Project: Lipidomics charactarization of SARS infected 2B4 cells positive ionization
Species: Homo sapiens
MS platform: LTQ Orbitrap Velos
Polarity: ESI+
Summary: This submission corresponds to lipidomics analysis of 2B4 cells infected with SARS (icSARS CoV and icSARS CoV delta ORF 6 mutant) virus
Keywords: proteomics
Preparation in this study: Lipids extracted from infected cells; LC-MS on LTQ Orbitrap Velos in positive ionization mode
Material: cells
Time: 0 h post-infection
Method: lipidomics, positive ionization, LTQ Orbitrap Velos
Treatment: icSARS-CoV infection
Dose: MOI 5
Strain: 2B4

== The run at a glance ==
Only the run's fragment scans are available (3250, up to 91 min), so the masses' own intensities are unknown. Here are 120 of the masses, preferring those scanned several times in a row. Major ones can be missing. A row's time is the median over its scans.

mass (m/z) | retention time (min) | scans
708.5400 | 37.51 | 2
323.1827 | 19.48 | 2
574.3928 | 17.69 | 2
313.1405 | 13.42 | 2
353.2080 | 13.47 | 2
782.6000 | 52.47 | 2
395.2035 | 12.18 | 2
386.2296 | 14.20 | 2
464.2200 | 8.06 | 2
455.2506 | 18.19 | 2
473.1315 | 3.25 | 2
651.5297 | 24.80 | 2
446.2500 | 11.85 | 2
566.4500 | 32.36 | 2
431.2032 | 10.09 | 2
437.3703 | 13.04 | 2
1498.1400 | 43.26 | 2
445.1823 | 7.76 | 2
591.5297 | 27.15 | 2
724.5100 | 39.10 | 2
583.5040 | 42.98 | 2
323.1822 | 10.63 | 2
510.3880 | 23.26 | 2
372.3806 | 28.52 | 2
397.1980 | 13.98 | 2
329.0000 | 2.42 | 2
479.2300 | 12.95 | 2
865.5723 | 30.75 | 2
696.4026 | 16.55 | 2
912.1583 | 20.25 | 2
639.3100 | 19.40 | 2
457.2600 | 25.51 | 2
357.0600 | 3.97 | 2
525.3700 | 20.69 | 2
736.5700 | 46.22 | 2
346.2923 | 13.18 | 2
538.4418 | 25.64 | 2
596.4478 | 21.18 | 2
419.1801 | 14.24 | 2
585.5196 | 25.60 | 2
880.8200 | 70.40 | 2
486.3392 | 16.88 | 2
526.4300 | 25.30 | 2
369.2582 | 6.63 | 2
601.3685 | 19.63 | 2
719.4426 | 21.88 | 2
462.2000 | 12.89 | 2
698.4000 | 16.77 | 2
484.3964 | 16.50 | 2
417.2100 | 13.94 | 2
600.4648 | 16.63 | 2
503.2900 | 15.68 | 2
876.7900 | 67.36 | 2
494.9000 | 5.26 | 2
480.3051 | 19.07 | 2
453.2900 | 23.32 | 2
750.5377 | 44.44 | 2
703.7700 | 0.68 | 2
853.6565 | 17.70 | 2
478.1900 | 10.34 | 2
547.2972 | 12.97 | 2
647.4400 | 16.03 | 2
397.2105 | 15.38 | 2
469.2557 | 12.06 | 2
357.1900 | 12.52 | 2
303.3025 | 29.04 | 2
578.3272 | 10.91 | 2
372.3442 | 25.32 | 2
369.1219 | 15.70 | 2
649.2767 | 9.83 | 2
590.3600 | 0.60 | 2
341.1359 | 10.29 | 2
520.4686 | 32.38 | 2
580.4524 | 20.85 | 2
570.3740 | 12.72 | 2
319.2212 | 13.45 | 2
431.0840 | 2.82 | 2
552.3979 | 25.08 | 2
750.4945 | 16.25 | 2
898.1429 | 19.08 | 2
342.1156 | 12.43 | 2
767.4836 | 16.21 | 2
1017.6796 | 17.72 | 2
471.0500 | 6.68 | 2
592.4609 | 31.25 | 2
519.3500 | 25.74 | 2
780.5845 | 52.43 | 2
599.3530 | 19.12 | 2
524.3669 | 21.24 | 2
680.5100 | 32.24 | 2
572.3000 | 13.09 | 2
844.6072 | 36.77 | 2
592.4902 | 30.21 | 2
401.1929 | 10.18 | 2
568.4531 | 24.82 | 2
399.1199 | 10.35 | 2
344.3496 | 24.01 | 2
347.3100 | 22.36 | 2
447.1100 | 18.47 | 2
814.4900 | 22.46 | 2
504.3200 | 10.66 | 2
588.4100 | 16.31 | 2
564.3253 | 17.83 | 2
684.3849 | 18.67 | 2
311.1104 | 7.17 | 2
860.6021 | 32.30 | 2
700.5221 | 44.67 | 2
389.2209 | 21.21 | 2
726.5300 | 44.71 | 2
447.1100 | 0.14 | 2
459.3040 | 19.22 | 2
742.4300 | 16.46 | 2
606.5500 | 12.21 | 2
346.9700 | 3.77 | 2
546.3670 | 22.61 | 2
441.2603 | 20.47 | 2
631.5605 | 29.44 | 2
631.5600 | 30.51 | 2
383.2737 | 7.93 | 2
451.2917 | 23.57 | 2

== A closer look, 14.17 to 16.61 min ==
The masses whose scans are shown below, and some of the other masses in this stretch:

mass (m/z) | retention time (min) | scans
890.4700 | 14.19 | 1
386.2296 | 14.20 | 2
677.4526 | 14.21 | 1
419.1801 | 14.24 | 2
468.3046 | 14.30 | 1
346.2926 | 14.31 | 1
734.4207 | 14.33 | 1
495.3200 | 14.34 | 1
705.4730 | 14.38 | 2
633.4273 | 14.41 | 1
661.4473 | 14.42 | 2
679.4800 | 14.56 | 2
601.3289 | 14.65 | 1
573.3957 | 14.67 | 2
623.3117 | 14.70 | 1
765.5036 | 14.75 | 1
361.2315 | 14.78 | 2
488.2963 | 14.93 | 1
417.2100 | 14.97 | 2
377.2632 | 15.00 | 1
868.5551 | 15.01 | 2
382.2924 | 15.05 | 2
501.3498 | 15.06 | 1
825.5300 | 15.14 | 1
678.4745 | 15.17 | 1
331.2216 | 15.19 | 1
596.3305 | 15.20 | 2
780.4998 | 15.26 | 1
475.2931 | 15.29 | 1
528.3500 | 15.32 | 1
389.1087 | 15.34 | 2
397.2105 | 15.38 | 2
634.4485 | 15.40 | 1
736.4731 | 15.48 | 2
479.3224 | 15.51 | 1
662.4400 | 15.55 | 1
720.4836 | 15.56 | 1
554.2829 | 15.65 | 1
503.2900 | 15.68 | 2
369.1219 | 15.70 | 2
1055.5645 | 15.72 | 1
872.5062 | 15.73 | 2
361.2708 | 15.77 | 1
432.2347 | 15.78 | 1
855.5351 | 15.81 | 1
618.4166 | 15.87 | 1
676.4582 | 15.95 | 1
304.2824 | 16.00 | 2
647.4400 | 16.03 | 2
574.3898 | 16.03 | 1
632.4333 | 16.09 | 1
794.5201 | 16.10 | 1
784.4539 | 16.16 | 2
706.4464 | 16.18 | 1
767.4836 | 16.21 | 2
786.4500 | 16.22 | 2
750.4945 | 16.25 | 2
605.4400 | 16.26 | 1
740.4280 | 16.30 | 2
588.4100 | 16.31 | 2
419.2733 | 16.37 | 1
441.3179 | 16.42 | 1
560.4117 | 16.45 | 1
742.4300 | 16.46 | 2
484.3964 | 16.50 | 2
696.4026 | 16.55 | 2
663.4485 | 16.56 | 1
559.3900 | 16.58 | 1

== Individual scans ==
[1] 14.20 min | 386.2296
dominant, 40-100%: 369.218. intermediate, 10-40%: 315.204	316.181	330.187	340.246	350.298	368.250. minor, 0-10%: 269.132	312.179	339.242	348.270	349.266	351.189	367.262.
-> Ion formula probably C23H32NO4+. A better scan would help confirm this. Much of the strong signal is not assigned to this ion.

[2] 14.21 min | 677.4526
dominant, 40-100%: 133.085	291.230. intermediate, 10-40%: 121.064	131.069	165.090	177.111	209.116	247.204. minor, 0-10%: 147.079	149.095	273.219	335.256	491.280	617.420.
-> Ranked ion formulas (unconfirmed): C34H65N2O11+ 0.09.

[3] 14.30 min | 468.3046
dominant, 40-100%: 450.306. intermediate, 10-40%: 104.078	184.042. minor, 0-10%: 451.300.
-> The ion is C22H47NO7P+. A better scan would help confirm this. Much of the strong signal is not assigned to this ion.

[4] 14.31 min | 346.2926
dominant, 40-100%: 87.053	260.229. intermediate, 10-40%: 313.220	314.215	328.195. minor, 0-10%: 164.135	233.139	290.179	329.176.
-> Ion formula probably C19H40NO4+. A better scan would help confirm this. Much of the strong signal is not assigned to this ion.

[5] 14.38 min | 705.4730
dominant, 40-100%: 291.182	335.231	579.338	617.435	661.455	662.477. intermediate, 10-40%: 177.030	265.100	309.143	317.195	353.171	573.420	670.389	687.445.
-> Ion formula probably C37H69O12+. A better scan would help confirm this.

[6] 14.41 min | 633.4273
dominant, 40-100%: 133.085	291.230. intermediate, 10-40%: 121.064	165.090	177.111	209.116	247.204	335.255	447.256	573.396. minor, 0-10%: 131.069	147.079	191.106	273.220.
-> Ion formula probably C32H61N2O10+. Confidence 0.57.
Annotated peaks: 121.064: C8H9O+; 131.069: C6H11O3+; 133.085: C6H13O3+; 147.079: C10H11O+; 165.090: C10H13O2+; 177.111: C8H17O4+; 191.106: C12H15O2+; 209.116: C12H17O3+; 247.204: C17H27O+; 273.220: C19H29O+; 291.230: C19H31O2+; 335.255: C21H35O3+; 447.256: C22H39O9+; 573.396: C31H57O9+
Structure candidates for C32H57NO10 [M+NH4]+, most likely first: 0.18 CCCCCCCCCc1ccc(OCCOCCOCCOCCOCCOCCOCCOCCOC(N)=O)cc1 (in silico); 0.82 something else

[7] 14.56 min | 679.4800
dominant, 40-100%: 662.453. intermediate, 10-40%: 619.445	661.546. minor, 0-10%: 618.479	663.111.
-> Losses from the precursor: NH3 to 662.453. Ranked ion formulas (unconfirmed): C33H67N4O10+ 0.40.

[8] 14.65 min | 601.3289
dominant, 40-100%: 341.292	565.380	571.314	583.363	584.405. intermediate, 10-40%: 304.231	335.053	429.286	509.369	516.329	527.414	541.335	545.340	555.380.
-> Ion formula probably C27H54O12P+. A better scan would help confirm this. Much of the strong signal is not assigned to this ion.

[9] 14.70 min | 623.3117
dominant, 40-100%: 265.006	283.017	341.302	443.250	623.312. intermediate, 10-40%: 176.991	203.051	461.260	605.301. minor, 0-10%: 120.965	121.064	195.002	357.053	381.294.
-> Likely the lipid LPI 18:0 (C27H53O12P, [M+Na]+). Confidence 0.74.
Annotated peaks: 176.991: C3H7NaO5P+; 203.051: C6H12NaO6+; 265.006: C6H11NaO8P+; 283.017: C6H13NaO9P+; 341.302: C21H41O3+; 357.053: C9H19NaO11P+; 381.294: C21H42NaO4+; 443.250: C21H41NaO6P+; 461.260: C21H43NaO7P+; 605.301: C27H51NaO11P+; 623.312: C27H53NaO12P+ precursor

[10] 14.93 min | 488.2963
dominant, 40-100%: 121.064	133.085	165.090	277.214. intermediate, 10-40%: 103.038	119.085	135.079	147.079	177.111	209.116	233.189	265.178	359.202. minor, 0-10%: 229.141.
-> By mass alone: 119.085 C9H11+, 103.038 C4H7O3+. Ranked ion formulas (unconfirmed): C21H47NO9P+ 0.34.

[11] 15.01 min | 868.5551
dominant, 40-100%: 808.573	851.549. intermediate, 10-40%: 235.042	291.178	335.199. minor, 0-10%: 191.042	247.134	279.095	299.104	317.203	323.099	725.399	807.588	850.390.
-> The ion is C43H82NO16+. A better scan would help confirm this.

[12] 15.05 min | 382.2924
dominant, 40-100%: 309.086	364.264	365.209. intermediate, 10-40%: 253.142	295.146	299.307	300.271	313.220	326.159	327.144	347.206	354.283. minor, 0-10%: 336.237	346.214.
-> Ion formula probably C22H40NO4+. Much of the strong signal is not assigned to this ion.

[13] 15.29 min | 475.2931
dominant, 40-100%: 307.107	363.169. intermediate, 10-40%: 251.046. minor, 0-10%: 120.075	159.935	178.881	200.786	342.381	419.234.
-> Ion C28H44O4P+, likely [M+H]+ of C28H43O4P; structure open. Confidence 0.99. Class: Organic phosphoric acids and derivatives.
Annotated peaks: 251.046: C12H12O4P+; 307.107: C16H20O4P+; 363.169: C20H28O4P+
Structure candidates for C28H43O4P [M+H]+, most likely first: 0.35 bis(2,4-ditert-butylphenyl) hydrogen phosphate, CC(C)(C)c1ccc(OP(=O)(O)Oc2ccc(C(C)(C)C)cc2C(C)(C)C)c(C(C)(C)C)c1; 0.65 something else

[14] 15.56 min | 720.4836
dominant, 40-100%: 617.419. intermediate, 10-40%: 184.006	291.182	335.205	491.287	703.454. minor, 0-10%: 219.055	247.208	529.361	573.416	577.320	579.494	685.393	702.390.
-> Unassigned.

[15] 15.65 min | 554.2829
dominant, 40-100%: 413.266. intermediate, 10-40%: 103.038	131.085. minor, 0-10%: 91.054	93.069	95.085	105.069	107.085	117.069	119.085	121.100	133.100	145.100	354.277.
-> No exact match. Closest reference: LPE 22:6 ([M+H]+ 526.2928), shifted by +27.9949 (+CO). (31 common, 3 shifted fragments) Likely C28H44NO8P, observed as [M+H]+. The scaffold is a hypothesis.
Annotated peaks: 91.054: C7H7+; 93.069: C7H9+; 95.085: C7H11+; 105.069: C8H9+; 107.085: C8H11+; 117.069: C9H9+; 119.085: C9H11+; 121.100: C9H13+; 131.085: C10H11+; 133.100: C10H13+; 145.100: C11H13+; 354.277: C24H36NO+; 413.266: C26H37O4+

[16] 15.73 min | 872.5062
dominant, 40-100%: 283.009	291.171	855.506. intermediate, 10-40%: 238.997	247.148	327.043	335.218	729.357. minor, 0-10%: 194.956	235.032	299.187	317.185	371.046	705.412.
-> Ion formula probably C48H74NO13+. A better scan would help confirm this. Confidence 0.70.
Annotated peaks: 247.148: C19H19+; 291.171: C21H23O+; 335.218: C20H31O4+; 855.506: C48H73NO12+•

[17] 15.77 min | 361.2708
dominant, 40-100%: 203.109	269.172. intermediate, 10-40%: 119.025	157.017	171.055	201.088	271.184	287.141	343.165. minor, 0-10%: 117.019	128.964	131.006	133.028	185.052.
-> The ion is C23H37O3+. A better scan would help confirm this. Much of the strong signal is not assigned to this ion.

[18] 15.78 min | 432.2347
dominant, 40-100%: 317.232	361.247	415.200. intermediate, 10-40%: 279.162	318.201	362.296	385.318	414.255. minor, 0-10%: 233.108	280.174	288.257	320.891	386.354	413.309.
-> Ion formula probably C24H34NO6+. A better scan would help confirm this.

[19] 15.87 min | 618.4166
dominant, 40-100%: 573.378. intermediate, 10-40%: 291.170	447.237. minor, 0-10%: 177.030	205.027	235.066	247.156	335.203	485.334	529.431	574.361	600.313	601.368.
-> Ion formula probably C32H60NO10+. A better scan would help confirm this. Much of the strong signal is not assigned to this ion.

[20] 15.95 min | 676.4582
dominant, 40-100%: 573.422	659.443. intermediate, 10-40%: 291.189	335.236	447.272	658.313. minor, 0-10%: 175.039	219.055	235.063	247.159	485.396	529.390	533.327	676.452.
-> Ion formula probably C35H66NO11+. A better scan would help confirm this. Confidence 0.87.
Annotated peaks: 335.236: C24H31O+; 485.396: C32H53O3+; 533.327: C27H49O10+; 676.452: C35H66NO11+ precursor

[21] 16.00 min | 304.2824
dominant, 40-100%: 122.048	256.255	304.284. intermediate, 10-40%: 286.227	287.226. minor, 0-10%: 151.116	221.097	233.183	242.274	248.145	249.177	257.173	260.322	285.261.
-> The ion is C17H38NO3+. A better scan would help confirm this.

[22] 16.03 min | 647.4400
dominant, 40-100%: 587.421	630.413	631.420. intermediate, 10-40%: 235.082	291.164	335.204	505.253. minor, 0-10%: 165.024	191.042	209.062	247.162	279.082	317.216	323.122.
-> Losses from the precursor: NH3 to 630.413, C2H4O2 to 587.421.

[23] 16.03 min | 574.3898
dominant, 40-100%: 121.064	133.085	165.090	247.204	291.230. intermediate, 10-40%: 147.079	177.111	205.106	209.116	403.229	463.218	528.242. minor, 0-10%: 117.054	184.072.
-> [M+NH4]+ of C30H52O9; best candidate, uncertain: CCCCCCCCCc1ccc(OCCOCCOCCOCCOCCOCCOCCC(=O)O)cc1. Confidence 0.56.
Annotated peaks: 117.054: C5H9O3+; 121.064: C8H9O+; 133.085: C6H13O3+; 147.079: C10H11O+; 165.090: C10H13O2+; 177.111: C8H17O4+; 205.106: C9H17O5+; 209.116: C12H17O3+; 247.204: C17H27O+; 291.230: C19H31O2+; 403.229: C20H35O8+
Structure candidates for C30H52O9 [M+NH4]+, most likely first: 0.56 CCCCCCCCCc1ccc(OCCOCCOCCOCCOCCOCCOCCC(=O)O)cc1; 0.04 CCCCCCCCCc1ccc(OCCOCCOCCOCCOCCOCCOCC(=O)OC)cc1; 0.40 something else

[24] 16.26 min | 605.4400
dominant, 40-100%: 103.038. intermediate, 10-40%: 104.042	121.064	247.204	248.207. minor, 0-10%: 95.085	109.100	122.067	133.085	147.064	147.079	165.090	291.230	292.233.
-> By mass alone: 109.100 C8H13+, 103.038 C4H7O3+, 95.085 C7H11+.

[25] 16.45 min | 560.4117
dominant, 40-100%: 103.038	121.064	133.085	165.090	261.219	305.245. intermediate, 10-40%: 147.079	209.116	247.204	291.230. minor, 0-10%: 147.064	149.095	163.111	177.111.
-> Ion formula probably C30H58NO8+. Confidence 0.59.
Annotated peaks: 103.038: C4H7O3+; 121.064: C8H9O+; 147.064: C6H11O4+; 147.079: C10H11O+; 149.095: C10H13O+; 163.111: C11H15O+; 165.090: C10H13O2+; 209.116: C12H17O3+; 247.204: C17H27O+; 261.219: C18H29O+; 291.230: C19H31O2+; 305.245: C20H33O2+
Structure candidates for C30H54O8 [M+NH4]+, most likely first: 0.07 CCCCCCCCCCc1ccc(OCCOCCOCCOCCOCCOCCOCCO)cc1 (in silico); 0.03 CCCCCCCC(C)(C)c1ccc(OCCOCCOCCOCCOCCOCCOCCO)cc1 (in silico); 0.90 something else

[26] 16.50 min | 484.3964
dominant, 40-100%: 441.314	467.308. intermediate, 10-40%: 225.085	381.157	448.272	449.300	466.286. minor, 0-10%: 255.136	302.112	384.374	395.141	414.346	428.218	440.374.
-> Ion formula probably C28H54NO5+. A better scan would help confirm this. Much of the strong signal is not assigned to this ion.

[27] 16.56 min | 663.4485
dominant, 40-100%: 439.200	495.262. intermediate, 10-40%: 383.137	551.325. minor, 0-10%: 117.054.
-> Likely Tris(2,4-di-tert-butylphenyl)phosphate, CC(C)(C)c1ccc(OP(=O)(Oc2ccc(C(C)(C)C)cc2C(C)(C)C)Oc2ccc(C(C)(C)C)cc2C(C)(C)C)c(C(C)(C)C)c1 or a close isomer (C42H63O4P, [M+H]+). Confidence 0.83. Class: Organic phosphoric acids and derivatives.
Annotated peaks: 383.137: C22H24O4P+; 439.200: C26H32O4P+; 495.262: C30H40O4P+; 551.325: C34H48O4P+
Structure candidates for C42H63O4P [M+H]+, most likely first: 0.43 Tris(2,4-di-tert-butylphenyl)phosphate, CC(C)(C)c1ccc(OP(=O)(Oc2ccc(C(C)(C)C)cc2C(C)(C)C)Oc2ccc(C(C)(C)C)cc2C(C)(C)C)c(C(C)(C)C)c1; 0.03 tris(3,5-ditert-butylphenyl) phosphate, CC(C)(C)c1cc(OP(=O)(Oc2cc(C(C)(C)C)cc(C(C)(C)C)c2)Oc2cc(C(C)(C)C)cc(C(C)(C)C)c2)cc(C(C)(C)C)c1; 0.54 something else

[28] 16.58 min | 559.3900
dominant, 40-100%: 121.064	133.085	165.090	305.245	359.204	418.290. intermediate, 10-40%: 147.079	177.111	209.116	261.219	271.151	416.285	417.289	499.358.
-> Unassigned.

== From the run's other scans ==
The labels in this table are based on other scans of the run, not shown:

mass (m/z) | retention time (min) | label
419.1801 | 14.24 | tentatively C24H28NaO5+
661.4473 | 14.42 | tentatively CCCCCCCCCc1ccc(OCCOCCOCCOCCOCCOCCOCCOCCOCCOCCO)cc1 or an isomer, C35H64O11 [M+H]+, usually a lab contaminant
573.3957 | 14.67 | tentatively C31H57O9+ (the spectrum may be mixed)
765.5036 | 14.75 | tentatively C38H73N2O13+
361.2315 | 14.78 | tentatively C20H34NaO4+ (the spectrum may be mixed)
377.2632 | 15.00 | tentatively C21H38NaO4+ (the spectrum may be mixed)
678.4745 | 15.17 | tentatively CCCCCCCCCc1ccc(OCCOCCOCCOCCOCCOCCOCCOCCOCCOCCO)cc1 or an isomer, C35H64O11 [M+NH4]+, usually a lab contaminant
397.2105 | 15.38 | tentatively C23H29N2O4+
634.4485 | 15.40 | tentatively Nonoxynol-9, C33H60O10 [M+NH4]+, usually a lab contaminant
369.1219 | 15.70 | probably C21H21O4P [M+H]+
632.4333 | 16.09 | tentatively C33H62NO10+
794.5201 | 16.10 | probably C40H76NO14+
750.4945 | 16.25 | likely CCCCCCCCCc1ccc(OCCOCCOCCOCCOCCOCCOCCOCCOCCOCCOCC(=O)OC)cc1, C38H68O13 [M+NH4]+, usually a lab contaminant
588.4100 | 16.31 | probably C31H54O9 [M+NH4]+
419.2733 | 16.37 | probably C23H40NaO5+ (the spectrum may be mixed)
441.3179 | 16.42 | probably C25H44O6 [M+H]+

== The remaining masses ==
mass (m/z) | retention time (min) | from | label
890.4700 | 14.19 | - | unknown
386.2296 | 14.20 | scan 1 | tentatively C23H32NO4+ (the spectrum may be mixed)
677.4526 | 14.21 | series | likely an ethoxylated polymer, in a series with steps of C2H4O
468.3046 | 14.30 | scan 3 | probably C22H47NO7P+ (the spectrum may be mixed)
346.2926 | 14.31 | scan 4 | tentatively C19H40NO4+ (the spectrum may be mixed)
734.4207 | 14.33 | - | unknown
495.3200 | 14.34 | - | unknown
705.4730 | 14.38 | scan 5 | tentatively C37H69O12+
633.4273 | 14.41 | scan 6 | tentatively C32H61N2O10+
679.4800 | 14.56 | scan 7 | unknown
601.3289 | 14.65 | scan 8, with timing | probably [M+H]+ of the molecule that gives 623.3117 (likely LPI 18:0)
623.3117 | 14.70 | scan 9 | likely LPI 18:0, C27H53O12P [M+Na]+
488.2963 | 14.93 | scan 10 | unknown
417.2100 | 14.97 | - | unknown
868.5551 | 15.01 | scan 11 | probably C43H82NO16+
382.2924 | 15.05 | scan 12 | tentatively C22H40NO4+ (the spectrum may be mixed)
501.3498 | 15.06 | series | likely an ethoxylated polymer, in a series with steps of C2H4O
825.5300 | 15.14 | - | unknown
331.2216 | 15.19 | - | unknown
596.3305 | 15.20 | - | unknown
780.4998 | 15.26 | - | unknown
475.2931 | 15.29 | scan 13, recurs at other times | probably C28H43O4P [M+H]+ (perhaps background, or a peak's tail)
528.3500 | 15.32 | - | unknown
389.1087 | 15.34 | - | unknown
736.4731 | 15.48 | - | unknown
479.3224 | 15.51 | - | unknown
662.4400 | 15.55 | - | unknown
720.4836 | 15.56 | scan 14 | unknown
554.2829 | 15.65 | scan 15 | probably C28H44NO8P [M+H]+
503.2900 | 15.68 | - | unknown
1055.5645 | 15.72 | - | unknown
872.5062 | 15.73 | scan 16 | tentatively C48H74NO13+, in a PEG-type series, so probably a contaminant
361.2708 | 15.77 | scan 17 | probably C23H37O3+ (the spectrum may be mixed)
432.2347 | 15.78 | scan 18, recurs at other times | tentatively C24H34NO6+ (perhaps background, or a peak's tail)
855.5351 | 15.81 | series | likely an ethoxylated polymer, in a series with steps of C2H4O
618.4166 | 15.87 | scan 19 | tentatively C32H60NO10+ (the spectrum may be mixed)
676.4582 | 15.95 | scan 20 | tentatively C35H66NO11+
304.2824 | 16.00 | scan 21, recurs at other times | probably C17H38NO3+ (perhaps background, or a peak's tail)
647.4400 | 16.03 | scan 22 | unknown
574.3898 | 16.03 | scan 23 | tentatively CCCCCCCCCc1ccc(OCCOCCOCCOCCOCCOCCOCCC(=O)O)cc1, C30H52O9 [M+NH4]+, usually a lab contaminant
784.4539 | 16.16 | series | likely an ethoxylated polymer, in a series with steps of C2H4O
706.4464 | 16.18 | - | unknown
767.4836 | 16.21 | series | likely an ethoxylated polymer, in a series with steps of C2H4O
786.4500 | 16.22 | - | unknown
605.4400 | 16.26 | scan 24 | unknown
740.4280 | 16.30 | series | likely an ethoxylated polymer, in a series with steps of C2H4O
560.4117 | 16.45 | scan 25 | tentatively C30H58NO8+
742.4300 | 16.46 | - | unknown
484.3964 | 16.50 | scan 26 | tentatively C28H54NO5+ (the spectrum may be mixed)
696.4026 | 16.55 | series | likely an ethoxylated polymer, in a series with steps of C2H4O
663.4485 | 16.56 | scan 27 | likely Tris(2,4-di-tert-butylphenyl)phosphate or an isomer, C42H63O4P [M+H]+, usually a lab contaminant
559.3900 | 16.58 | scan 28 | unknown

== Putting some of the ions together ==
- At 14.70 min, 2 masses probably come from one molecule, likely LPI 18:0 (C27H53O12P): 623.3117 [M+Na]+ and 601.3289 [M+H]+.